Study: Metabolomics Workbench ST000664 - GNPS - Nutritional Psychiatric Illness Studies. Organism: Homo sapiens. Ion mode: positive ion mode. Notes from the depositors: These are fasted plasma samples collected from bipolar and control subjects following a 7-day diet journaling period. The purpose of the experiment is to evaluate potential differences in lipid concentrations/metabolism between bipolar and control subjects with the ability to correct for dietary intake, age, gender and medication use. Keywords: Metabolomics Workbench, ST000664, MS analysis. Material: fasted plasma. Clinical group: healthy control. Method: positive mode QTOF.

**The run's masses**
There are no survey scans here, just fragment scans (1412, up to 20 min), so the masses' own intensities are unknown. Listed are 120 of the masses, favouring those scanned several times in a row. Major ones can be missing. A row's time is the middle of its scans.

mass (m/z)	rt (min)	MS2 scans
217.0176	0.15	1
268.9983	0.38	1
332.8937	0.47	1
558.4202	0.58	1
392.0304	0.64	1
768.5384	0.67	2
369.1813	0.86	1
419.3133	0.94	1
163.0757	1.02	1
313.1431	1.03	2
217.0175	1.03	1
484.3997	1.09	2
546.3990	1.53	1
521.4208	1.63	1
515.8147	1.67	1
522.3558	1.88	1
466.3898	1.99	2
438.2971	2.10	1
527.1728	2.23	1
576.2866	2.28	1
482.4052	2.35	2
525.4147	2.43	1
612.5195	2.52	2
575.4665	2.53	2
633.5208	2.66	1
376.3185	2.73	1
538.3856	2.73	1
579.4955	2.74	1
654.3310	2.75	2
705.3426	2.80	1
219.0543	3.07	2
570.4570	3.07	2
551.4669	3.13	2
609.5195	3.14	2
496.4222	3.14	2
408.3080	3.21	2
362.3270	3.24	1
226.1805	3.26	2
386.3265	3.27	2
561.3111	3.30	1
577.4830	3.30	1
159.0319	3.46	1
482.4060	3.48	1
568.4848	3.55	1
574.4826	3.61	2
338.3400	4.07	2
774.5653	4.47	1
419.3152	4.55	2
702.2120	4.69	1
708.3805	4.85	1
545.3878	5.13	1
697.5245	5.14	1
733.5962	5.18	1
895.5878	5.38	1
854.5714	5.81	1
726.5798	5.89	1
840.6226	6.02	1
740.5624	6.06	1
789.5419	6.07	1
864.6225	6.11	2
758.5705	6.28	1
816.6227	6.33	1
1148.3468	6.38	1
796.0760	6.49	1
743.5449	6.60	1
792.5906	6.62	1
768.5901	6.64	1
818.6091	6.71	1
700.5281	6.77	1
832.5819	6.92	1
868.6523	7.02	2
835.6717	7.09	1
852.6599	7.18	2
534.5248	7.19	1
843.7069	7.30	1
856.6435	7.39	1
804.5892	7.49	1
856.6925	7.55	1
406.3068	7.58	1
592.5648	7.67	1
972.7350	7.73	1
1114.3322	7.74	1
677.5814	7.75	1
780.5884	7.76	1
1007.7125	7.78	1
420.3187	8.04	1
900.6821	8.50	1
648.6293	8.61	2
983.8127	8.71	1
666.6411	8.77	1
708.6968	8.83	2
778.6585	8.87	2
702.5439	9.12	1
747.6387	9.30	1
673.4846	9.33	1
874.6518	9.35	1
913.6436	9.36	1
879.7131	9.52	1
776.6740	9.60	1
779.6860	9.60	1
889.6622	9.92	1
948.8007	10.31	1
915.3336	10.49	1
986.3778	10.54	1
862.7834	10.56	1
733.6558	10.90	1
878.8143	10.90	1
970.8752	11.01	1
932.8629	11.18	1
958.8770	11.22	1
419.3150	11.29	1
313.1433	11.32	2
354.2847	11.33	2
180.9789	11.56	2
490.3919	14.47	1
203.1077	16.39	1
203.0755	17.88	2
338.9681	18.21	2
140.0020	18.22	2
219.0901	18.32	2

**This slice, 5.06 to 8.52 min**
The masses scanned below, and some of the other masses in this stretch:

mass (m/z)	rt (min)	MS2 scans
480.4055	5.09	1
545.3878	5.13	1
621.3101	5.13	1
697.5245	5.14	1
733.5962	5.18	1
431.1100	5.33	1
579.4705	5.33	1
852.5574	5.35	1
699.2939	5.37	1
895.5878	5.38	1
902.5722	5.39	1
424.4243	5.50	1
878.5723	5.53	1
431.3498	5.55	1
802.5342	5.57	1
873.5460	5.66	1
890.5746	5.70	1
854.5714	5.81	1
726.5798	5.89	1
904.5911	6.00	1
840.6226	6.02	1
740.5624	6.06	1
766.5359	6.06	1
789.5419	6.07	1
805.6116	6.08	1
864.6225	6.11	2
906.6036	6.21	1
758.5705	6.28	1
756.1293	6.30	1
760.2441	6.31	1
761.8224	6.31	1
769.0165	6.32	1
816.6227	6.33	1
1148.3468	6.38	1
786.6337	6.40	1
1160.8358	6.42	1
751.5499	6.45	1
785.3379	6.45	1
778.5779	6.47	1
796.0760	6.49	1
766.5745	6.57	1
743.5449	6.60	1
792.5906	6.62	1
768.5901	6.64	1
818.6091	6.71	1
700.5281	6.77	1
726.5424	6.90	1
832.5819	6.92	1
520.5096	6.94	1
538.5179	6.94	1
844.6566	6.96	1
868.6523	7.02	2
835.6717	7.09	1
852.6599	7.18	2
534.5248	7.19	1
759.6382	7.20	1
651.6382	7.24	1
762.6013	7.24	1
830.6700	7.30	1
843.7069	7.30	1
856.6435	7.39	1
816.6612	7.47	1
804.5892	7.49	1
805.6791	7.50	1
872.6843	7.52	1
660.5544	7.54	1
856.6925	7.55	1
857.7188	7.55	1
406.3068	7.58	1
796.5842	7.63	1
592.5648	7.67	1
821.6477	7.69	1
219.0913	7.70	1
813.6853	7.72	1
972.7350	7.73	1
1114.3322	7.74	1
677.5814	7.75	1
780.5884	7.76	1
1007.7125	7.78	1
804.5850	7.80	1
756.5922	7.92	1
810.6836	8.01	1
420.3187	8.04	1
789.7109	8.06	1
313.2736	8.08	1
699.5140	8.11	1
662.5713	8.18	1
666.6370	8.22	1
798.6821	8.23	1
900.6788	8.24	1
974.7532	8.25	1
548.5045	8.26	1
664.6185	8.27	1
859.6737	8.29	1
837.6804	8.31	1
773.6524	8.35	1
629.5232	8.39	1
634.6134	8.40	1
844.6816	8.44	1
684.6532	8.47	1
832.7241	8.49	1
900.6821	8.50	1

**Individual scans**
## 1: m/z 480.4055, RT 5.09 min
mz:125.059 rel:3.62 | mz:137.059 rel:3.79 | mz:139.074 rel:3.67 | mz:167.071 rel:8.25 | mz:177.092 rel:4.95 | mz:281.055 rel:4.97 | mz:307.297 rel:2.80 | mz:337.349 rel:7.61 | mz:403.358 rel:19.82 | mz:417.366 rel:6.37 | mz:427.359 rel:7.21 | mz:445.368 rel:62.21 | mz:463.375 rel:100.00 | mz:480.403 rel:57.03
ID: Composition C29H54NO4+; not identified further.
Peak formulas, by exact mass:
  m/z 167.071 C9H11O3+
  m/z 177.092 C11H13O2+
  m/z 337.349 C23H45O+ (C6H9NO3 lost)
  m/z 403.358 C27H47O2+ (C2H7NO2 lost)
  m/z 427.359 C29H47O2+ (2 H2O + NH3 lost)
  m/z 445.368 C29H49O3+ (H2O + NH3 lost)
  m/z 463.375 C29H51O4+ (NH3 lost)
  m/z 480.403 C29H54NO4+ precursor

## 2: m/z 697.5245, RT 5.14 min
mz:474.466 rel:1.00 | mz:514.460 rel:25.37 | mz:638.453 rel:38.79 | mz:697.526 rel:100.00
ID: [M+Na]+ of SM 32:1;O2, C37H75N2O6P.
Peak formulas, by exact mass:
  m/z 638.453 C34H66NNaO6P+ (C3H9N lost)
  m/z 697.526 C37H75N2NaO6P+ precursor

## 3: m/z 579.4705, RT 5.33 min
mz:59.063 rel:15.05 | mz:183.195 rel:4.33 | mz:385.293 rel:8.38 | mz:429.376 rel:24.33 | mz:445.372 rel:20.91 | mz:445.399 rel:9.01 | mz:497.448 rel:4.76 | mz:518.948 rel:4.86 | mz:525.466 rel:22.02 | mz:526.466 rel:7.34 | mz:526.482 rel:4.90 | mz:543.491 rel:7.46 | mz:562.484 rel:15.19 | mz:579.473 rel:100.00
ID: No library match. Candidate ion formulas, none certain: C34H63N2O5+, score 0.09.

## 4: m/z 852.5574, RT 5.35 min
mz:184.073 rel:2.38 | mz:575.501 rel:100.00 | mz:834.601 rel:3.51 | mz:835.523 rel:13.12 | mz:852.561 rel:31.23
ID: Lipid: PI 34:2 (C43H79O13P, [M+NH4]+).
Peak formulas, by exact mass:
  m/z 575.501 C37H67O4+
  m/z 852.561 C43H83NO13P+ precursor

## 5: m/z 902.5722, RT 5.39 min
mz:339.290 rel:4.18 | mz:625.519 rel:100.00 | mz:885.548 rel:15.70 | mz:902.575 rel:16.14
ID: Ion C47H85NO13P+, likely [M+NH4]+ of C47H81O13P; structure open. Likely class: Glycerophospholipids.
Peak formulas, by exact mass:
  m/z 339.290 C21H39O3+
  m/z 885.548 C47H82O13P+ (NH3 lost)
  m/z 902.575 C47H85NO13P+ precursor

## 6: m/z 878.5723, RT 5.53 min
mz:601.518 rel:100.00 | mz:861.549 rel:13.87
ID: Fragments are those of a phosphatidylinositol. Mass fits PI 36:3, C45H81O13P, as [M+NH4]+. Only the total of carbons and double bonds is known.
Peak formulas, by exact mass:
  m/z 601.518 C39H69O4+
  m/z 861.549 C45H82O13P+ (NH3 lost)

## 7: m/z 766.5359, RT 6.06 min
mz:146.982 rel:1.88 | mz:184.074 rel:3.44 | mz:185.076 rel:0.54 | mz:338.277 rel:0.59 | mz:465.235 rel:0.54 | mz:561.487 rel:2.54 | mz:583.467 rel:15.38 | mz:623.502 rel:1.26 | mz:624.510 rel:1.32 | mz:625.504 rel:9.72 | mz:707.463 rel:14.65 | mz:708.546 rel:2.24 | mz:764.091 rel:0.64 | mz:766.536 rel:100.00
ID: Ion C41H78NNaO8P+, likely [M+Na]+ of C41H78NO8P; structure open. Likely class: Glycerophospholipids.
Peak formulas, by exact mass:
  m/z 146.982 C2H5NaO4P+
  m/z 707.463 C38H69NaO8P+ (C3H9N lost)
  m/z 766.536 C41H78NNaO8P+ precursor

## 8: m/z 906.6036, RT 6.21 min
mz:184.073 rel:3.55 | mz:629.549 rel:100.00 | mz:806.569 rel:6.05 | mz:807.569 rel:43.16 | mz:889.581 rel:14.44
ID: PI 38:3, C47H85O13P, [M+NH4]+; phosphatidylinositol by its class-specific fragments.
Peak formulas, by exact mass:
  m/z 629.549 C41H73O4+
  m/z 889.581 C47H86O13P+ (NH3 lost)

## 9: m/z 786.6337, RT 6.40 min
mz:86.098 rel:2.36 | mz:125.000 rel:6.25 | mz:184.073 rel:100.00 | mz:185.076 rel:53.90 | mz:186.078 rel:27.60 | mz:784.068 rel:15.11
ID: Level 4: C45H89NO7P+.
Peak formulas, by exact mass:
  m/z 125.000 C2H6O4P+
  m/z 184.073 C5H15NO4P+

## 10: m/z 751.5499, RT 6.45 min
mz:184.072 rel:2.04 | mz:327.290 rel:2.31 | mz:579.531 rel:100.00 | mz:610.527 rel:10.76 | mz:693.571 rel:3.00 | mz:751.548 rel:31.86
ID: Best ion formula, uncertain: C40H80O10P+.

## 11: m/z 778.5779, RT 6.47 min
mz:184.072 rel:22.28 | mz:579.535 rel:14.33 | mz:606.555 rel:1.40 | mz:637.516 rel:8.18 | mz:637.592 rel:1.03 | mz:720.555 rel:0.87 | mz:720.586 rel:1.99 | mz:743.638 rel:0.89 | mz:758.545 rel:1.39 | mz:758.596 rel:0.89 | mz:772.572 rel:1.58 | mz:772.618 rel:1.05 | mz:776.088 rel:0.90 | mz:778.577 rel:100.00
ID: Best ion formula, uncertain: C45H81NO7P+. A better scan would help confirm this.
Peak formulas, by exact mass:
  m/z 579.535 C37H71O4+ (C8H10NO3P lost)
  m/z 637.592 C44H77O2+ (CH4NO5P lost)
  m/z 778.577 C45H81NO7P+ precursor

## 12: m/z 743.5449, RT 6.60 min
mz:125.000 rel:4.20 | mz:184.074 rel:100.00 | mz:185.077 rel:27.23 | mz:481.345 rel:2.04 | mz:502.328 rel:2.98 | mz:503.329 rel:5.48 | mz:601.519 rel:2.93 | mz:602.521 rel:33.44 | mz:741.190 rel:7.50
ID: Best ion formula, uncertain: C41H77NO8P+. Likely class: Glycerophospholipids. The selected precursor is its M+1 isotope peak.

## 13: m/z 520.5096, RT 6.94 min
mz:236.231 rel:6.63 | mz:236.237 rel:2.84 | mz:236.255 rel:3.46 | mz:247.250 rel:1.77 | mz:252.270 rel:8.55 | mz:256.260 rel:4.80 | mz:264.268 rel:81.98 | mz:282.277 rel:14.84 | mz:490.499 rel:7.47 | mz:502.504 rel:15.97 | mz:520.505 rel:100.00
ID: Composition C34H66NO2+; not identified further. Likely class: Sphingolipids.
Peak formulas, by exact mass:
  m/z 252.270 C17H34N+
  m/z 264.268 C18H34N+
  m/z 490.499 C33H64NO+ (CH2O lost)
  m/z 520.505 C34H66NO2+ precursor

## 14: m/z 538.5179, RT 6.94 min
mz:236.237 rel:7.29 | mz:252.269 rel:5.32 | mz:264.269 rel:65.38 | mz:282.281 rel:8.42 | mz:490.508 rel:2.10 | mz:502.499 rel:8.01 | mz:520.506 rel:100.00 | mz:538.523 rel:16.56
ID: Lipid: Cer 18:1;O2/16:0 (C34H67NO3, [M+H]+). Double-bond positions are not determined.
Peak formulas, by exact mass:
  m/z 236.237 C16H30N+
  m/z 252.269 C17H34N+
  m/z 264.269 C18H34N+
  m/z 282.281 C18H36NO+
  m/z 502.499 C34H64NO+ (2 H2O lost)
  m/z 520.506 C34H66NO2+ (H2O lost)
  m/z 538.523 C34H68NO3+ precursor

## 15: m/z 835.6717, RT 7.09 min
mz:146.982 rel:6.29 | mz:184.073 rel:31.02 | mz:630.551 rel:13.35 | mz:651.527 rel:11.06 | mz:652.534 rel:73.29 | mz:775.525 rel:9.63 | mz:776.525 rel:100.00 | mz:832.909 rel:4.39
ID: Best ion formula, uncertain: C49H92N2O6P+.
Peak formulas, by exact mass:
  m/z 184.073 C5H15NO4P+

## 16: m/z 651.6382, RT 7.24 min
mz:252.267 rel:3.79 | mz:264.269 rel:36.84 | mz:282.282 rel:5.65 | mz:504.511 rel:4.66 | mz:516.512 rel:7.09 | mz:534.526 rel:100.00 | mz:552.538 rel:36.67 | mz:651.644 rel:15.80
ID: [M+NH4]+ of Cer 41:2;O2, C41H79NO3.
Peak formulas, by exact mass:
  m/z 264.269 C18H34N+
  m/z 282.282 C18H36NO+
  m/z 534.526 C35H68NO2+ (C6H15NO lost)
  m/z 552.538 C35H70NO3+ (C6H13N lost)
  m/z 651.644 C41H83N2O3+ precursor

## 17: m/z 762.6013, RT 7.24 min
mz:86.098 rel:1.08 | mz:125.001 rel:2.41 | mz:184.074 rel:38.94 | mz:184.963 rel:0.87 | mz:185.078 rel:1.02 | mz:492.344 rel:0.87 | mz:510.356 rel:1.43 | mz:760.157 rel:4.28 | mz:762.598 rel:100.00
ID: Fragments are those of a phosphatidylcholine. Mass fits PC 34:0, C42H84NO8P, as [M+H]+. Only the total of carbons and double bonds is known.
Peak formulas, by exact mass:
  m/z 125.001 C2H6O4P+
  m/z 184.074 C5H15NO4P+
  m/z 762.598 C42H85NO8P+ precursor

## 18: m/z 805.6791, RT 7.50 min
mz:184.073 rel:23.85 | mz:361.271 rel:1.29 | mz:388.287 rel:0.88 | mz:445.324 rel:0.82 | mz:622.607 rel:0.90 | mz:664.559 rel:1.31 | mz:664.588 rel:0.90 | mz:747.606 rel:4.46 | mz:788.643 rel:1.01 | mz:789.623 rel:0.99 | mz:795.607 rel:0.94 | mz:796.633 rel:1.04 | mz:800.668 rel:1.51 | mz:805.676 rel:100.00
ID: Best ion formula, uncertain: C45H94N2O7P+.
Peak formulas, by exact mass:
  m/z 184.073 C5H15NO4P+
  m/z 747.606 C41H84N2O7P+ (C4H10 lost)
  m/z 805.676 C45H94N2O7P+ precursor

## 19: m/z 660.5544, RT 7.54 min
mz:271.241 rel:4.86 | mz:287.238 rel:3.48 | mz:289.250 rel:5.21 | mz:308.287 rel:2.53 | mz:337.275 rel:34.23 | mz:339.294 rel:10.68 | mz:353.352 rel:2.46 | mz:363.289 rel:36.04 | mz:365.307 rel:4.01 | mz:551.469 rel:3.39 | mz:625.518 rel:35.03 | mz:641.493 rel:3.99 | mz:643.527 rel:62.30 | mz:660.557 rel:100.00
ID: Fragments are those of a diacylglycerol. Mass fits DG 18:2_20:3, C41H70O5, as [M+NH4]+.
Peak formulas, by exact mass:
  m/z 271.241 C20H31+
  m/z 287.238 C20H31O+
  m/z 337.275 C21H37O3+
  m/z 363.289 C23H39O3+
  m/z 365.307 C23H41O3+
  m/z 551.469 C34H63O5+ (C7H11N lost)
  m/z 625.518 C41H69O4+ (H2O + NH3 lost)
  m/z 643.527 C41H71O5+ (NH3 lost)
  m/z 660.557 C41H74NO5+ precursor

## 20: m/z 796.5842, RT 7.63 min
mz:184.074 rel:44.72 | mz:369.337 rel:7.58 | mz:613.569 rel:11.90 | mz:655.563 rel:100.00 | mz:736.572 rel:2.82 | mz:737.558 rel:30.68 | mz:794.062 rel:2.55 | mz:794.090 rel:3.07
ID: Composition C45H83NO8P+; not identified further. Likely class: Glycerophospholipids.
Peak formulas, by exact mass:
  m/z 184.074 C5H15NO4P+
  m/z 369.337 C23H45O3+
  m/z 613.569 C38H78O3P+ (C7H5NO5 lost)
  m/z 655.563 C43H75O4+ (C2H8NO4P lost)

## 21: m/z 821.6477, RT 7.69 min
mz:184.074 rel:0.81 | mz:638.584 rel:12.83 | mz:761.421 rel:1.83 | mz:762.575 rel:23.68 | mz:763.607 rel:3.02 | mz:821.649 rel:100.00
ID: Ion C46H91N2NaO6P+, likely [M+Na]+ of C46H91N2O6P; structure open. Likely class: Sphingolipids.
Peak formulas, by exact mass:
  m/z 762.575 C43H82NNaO6P+ (C3H9N lost)
  m/z 821.649 C46H91N2NaO6P+ precursor

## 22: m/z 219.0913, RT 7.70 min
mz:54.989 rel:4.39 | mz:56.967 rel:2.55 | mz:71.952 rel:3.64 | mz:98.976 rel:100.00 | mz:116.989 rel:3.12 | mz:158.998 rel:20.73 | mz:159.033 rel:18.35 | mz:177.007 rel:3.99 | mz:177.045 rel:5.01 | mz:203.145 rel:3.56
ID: Likely metal adduct ion.

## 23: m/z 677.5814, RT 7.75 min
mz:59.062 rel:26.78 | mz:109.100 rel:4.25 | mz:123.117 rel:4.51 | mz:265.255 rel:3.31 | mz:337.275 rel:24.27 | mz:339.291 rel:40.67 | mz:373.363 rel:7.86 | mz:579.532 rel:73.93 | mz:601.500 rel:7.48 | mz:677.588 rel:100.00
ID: Composition C41H77N2O5+; not identified further. Another ion of the same compound would help confirm this.
Peak formulas, by exact mass:
  m/z 109.100 C8H13+
  m/z 123.117 C9H15+
  m/z 265.255 C18H33O+
  m/z 337.275 C21H37O3+
  m/z 339.291 C21H39O3+
  m/z 579.532 C37H71O4+ (C4H6N2O lost)
  m/z 677.588 C41H77N2O5+ precursor

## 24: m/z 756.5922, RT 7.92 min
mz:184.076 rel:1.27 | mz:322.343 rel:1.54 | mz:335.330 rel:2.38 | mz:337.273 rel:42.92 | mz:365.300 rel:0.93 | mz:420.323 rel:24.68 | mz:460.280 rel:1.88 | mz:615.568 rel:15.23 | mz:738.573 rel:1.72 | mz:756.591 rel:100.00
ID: Ion C43H83NO7P+, likely [M+H]+ of C43H82NO7P; structure open. Likely class: Glycerophospholipids.
Peak formulas, by exact mass:
  m/z 335.330 C23H43O+
  m/z 337.273 C21H37O3+
  m/z 420.323 C22H47NO4P+
  m/z 460.280 C23H43NO6P+
  m/z 756.591 C43H83NO7P+ precursor

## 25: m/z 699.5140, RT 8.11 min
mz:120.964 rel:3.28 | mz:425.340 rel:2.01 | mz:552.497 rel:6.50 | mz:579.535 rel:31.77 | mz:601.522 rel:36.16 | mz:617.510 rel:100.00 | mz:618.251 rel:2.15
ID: Likely inorganic or metal-containing ion.

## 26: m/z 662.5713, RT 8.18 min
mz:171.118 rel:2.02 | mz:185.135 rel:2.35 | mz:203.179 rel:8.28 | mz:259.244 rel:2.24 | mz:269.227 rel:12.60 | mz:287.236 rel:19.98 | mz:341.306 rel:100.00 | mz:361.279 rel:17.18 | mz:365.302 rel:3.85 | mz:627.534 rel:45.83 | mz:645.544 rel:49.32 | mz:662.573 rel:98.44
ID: Best ion formula, uncertain: C41H76NO5+.
Peak formulas, by exact mass:
  m/z 203.179 C15H23+
  m/z 269.227 C20H29+
  m/z 287.236 C20H31O+
  m/z 341.306 C21H41O3+
  m/z 627.534 C41H71O4+ (H2O + NH3 lost)
  m/z 645.544 C41H73O5+ (NH3 lost)
  m/z 662.573 C41H76NO5+ precursor

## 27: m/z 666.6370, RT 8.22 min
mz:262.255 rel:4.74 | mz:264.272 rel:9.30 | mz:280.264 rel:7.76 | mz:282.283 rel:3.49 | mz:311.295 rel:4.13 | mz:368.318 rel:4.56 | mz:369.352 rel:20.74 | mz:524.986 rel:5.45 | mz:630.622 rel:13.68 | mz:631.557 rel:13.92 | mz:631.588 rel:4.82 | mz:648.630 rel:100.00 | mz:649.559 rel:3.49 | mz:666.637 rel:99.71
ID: Likely the lipid Cer 42:1;O3 (C42H83NO4, [M+H]+).
Peak formulas, by exact mass:
  m/z 262.255 C18H32N+
  m/z 280.264 C18H34NO+
  m/z 311.295 C20H39O2+
  m/z 368.318 C22H42NO3+
  m/z 630.622 C42H80NO2+ (2 H2O lost)
  m/z 648.630 C42H82NO3+ (H2O lost)
  m/z 666.637 C42H84NO4+ precursor

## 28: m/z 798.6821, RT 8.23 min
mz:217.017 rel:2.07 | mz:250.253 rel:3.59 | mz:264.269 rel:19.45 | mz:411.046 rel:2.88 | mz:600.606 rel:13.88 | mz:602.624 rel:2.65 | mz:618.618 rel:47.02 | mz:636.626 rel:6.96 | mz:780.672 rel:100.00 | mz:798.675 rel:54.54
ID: Ion C47H92NO8+; neutral C47H91NO8, RDBE 3; structure open.
Peak formulas, by exact mass:
  m/z 264.269 C18H34N+
  m/z 600.606 C41H78NO+ (C6H14O7 lost)
  m/z 618.618 C41H80NO2+ (C6H12O6 lost)
  m/z 636.626 C41H82NO3+ (C6H10O5 lost)
  m/z 780.672 C47H90NO7+ (H2O lost)
  m/z 798.675 C47H92NO8+ precursor

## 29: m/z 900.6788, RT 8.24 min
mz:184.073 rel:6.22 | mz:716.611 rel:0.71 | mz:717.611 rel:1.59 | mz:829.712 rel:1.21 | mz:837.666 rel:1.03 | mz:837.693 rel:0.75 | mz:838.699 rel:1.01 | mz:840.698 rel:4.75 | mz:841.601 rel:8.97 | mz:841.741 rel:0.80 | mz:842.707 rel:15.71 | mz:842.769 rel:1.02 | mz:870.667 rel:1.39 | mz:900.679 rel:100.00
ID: Composition C52H96NNaO7P+; not identified further.

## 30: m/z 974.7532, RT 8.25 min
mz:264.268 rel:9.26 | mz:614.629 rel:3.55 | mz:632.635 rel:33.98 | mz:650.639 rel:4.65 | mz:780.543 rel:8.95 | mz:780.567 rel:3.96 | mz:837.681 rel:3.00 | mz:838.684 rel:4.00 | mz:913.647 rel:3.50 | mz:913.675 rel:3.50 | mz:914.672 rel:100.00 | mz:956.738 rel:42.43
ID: Ion C54H104NO13+, likely [M+H]+ of C54H103NO13; structure open. Likely class: Sphingolipids.
Peak formulas, by exact mass:
  m/z 264.268 C18H34N+
  m/z 632.635 C42H82NO2+
  m/z 780.543 C40H78NO13+ (C14H26 lost)
  m/z 956.738 C54H102NO12+ (H2O lost)

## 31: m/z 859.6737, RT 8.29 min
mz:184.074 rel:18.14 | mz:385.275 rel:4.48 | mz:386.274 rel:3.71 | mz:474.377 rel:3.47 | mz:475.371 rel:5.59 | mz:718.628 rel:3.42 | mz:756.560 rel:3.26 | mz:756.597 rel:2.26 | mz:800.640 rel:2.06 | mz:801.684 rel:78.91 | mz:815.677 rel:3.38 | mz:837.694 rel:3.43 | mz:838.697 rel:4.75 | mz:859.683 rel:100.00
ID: Best ion formula, uncertain: C54H92NaO6+. Another ion of the same compound would help confirm this.

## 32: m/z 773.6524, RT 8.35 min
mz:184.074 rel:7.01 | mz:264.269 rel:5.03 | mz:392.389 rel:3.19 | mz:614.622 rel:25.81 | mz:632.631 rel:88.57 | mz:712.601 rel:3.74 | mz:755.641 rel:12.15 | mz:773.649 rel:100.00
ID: Composition C44H90N2O6P+; not identified further. Likely class: Organic phosphoric acids and derivatives.
Peak formulas, by exact mass:
  m/z 184.074 C5H15NO4P+
  m/z 264.269 C18H34N+
  m/z 614.622 C42H80NO+
  m/z 632.631 C42H82NO2+ (C2H8NO4P lost)
  m/z 712.601 C42H83NO5P+ (C2H7NO lost)
  m/z 755.641 C44H88N2O5P+ (H2O lost)
  m/z 773.649 C44H90N2O6P+ precursor

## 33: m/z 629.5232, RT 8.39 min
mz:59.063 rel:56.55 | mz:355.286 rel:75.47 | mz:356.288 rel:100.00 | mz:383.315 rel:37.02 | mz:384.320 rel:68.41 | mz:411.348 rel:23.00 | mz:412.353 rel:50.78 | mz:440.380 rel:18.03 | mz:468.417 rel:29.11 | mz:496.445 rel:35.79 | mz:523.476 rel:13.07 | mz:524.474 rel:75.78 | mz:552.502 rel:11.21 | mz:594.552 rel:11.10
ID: Best ion formula, uncertain: C39H74KO3+. Another ion of the same compound would help confirm this.

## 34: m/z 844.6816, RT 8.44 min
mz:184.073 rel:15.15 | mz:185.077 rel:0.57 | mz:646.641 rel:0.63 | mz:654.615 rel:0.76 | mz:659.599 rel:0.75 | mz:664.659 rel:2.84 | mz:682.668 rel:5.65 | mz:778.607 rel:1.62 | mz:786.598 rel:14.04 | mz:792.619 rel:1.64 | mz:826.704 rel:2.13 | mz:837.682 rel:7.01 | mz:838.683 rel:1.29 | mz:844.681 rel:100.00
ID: Level 3: PC 40:1 | C48H94NO8P | [M+H]+.
Peak formulas, by exact mass:
  m/z 184.073 C5H15NO4P+
  m/z 659.599 C43H79O4+
  m/z 778.607 C46H85NO6P+
  m/z 786.598 C44H85NO8P+ (C4H10 lost)
  m/z 844.681 C48H95NO8P+ precursor

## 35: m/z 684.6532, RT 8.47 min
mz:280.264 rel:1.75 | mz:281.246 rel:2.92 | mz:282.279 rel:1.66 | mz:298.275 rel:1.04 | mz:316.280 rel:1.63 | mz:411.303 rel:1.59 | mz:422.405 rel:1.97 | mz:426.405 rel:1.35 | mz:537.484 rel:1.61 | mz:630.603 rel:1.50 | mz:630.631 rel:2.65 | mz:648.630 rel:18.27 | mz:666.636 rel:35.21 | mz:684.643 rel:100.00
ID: A weak lead: Cer 42:0;O4, C42H85NO5, [M+H]+.
Peak formulas, by exact mass:
  m/z 280.264 C18H34NO+
  m/z 282.279 C18H36NO+
  m/z 630.603 C38H80NO5+ (C4H6 lost)
  m/z 648.630 C42H82NO3+ (2 H2O lost)
  m/z 666.636 C42H84NO4+ (H2O lost)

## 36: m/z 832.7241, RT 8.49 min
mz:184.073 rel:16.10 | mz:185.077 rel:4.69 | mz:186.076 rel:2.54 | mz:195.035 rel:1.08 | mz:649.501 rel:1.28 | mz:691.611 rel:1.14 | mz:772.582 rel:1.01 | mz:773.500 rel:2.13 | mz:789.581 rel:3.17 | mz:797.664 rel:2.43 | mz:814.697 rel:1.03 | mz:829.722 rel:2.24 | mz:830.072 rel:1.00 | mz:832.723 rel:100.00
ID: Best ion formula, uncertain: C47H99N3O6P+.

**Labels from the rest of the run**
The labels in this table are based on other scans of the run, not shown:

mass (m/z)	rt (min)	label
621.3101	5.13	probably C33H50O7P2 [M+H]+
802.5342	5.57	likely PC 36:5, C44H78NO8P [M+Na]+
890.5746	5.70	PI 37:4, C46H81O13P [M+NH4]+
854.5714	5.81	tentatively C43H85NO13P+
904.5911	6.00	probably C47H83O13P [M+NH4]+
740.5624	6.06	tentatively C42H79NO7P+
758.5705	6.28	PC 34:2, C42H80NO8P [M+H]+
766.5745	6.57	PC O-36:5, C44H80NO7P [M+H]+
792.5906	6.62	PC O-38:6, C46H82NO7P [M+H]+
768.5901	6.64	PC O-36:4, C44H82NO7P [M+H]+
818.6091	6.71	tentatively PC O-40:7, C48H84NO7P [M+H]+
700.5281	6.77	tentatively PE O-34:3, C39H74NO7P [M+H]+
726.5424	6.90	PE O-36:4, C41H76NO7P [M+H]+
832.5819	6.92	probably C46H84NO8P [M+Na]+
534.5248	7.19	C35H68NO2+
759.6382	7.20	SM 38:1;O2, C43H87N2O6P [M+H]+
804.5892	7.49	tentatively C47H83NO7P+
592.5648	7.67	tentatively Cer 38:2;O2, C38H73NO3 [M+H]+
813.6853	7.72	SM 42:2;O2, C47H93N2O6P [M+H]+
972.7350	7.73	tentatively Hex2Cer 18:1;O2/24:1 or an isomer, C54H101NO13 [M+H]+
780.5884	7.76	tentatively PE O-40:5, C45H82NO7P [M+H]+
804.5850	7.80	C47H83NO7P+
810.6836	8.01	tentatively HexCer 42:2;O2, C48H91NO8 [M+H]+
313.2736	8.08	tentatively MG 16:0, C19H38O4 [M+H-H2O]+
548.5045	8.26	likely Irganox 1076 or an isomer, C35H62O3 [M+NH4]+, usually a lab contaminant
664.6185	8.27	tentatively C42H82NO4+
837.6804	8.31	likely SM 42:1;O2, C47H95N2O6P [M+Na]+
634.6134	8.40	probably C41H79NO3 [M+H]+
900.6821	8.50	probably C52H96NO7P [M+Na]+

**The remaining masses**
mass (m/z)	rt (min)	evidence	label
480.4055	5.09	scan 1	C29H54NO4+
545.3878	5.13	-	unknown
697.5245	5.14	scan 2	SM 32:1;O2, C37H75N2O6P [M+Na]+
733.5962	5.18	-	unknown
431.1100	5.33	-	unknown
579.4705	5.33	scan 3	unknown
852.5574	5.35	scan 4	PI 34:2, C43H79O13P [M+NH4]+
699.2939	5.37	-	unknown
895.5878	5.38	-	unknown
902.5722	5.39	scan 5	probably C47H81O13P [M+NH4]+
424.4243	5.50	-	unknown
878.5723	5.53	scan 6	PI 36:3, C45H81O13P [M+NH4]+
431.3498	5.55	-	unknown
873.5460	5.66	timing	probably [M+H]+ of the molecule that gives 890.5746 (PI 37:4)
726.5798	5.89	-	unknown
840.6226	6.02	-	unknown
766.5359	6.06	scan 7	probably C41H78NO8P [M+Na]+
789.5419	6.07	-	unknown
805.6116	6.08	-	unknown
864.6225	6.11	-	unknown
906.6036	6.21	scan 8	PI 38:3, C47H85O13P [M+NH4]+
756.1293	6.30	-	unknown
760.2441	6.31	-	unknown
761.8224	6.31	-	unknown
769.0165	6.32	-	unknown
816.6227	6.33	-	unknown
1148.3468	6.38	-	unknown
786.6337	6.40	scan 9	C45H89NO7P+
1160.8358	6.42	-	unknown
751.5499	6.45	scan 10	tentatively C40H80O10P+
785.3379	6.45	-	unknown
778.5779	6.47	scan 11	tentatively C45H81NO7P+
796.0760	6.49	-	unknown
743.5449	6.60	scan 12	perhaps an isotope peak of C41H77NO8P+
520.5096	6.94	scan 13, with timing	probably [M+H-H2O]+ of the molecule that gives 538.5179 (Cer 18:1;O2/16:0)
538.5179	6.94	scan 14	Cer 18:1;O2/16:0, C34H67NO3 [M+H]+
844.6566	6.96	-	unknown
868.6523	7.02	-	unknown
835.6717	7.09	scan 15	tentatively C49H92N2O6P+
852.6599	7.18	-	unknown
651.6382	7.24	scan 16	Cer 41:2;O2, C41H79NO3 [M+NH4]+
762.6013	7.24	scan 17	PC 34:0, C42H84NO8P [M+H]+
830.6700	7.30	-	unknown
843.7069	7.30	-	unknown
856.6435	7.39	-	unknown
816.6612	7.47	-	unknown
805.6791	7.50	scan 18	tentatively C45H94N2O7P+
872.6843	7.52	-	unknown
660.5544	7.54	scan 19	DG 18:2_20:3, C41H70O5 [M+NH4]+
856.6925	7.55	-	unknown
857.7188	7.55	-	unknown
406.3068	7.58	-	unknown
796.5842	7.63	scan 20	C45H83NO8P+
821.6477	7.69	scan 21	probably C46H91N2O6P [M+Na]+
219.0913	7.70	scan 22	probably a metal adduct ion
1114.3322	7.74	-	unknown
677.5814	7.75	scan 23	probably C41H77N2O5+
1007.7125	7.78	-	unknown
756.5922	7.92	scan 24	probably C43H82NO7P [M+H]+
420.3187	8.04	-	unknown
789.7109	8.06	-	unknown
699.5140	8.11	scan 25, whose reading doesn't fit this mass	unknown
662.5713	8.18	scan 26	tentatively C41H76NO5+
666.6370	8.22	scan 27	likely Cer 42:1;O3, C42H83NO4 [M+H]+
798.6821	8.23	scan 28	C47H92NO8+
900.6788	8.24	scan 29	probably C52H96NNaO7P+
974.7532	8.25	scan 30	probably C54H103NO13 [M+H]+
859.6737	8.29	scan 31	tentatively C54H92NaO6+
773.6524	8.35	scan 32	C44H90N2O6P+
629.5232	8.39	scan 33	tentatively C39H74KO3+
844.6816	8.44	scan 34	PC 40:1, C48H94NO8P [M+H]+
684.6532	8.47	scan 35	tentatively Cer 42:0;O4, C42H85NO5 [M+H]+
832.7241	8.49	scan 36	tentatively C47H99N3O6P+

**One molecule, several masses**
- At 5.70 min, 2 masses probably come from one molecule, PI 37:4 (C46H81O13P): 890.5746 [M+NH4]+ and 873.5460 [M+H]+.
- At 6.94 min, 2 masses probably come from one molecule, Cer 18:1;O2/16:0 (C34H67NO3): 538.5179 [M+H]+ and 520.5096 [M+H-H2O]+.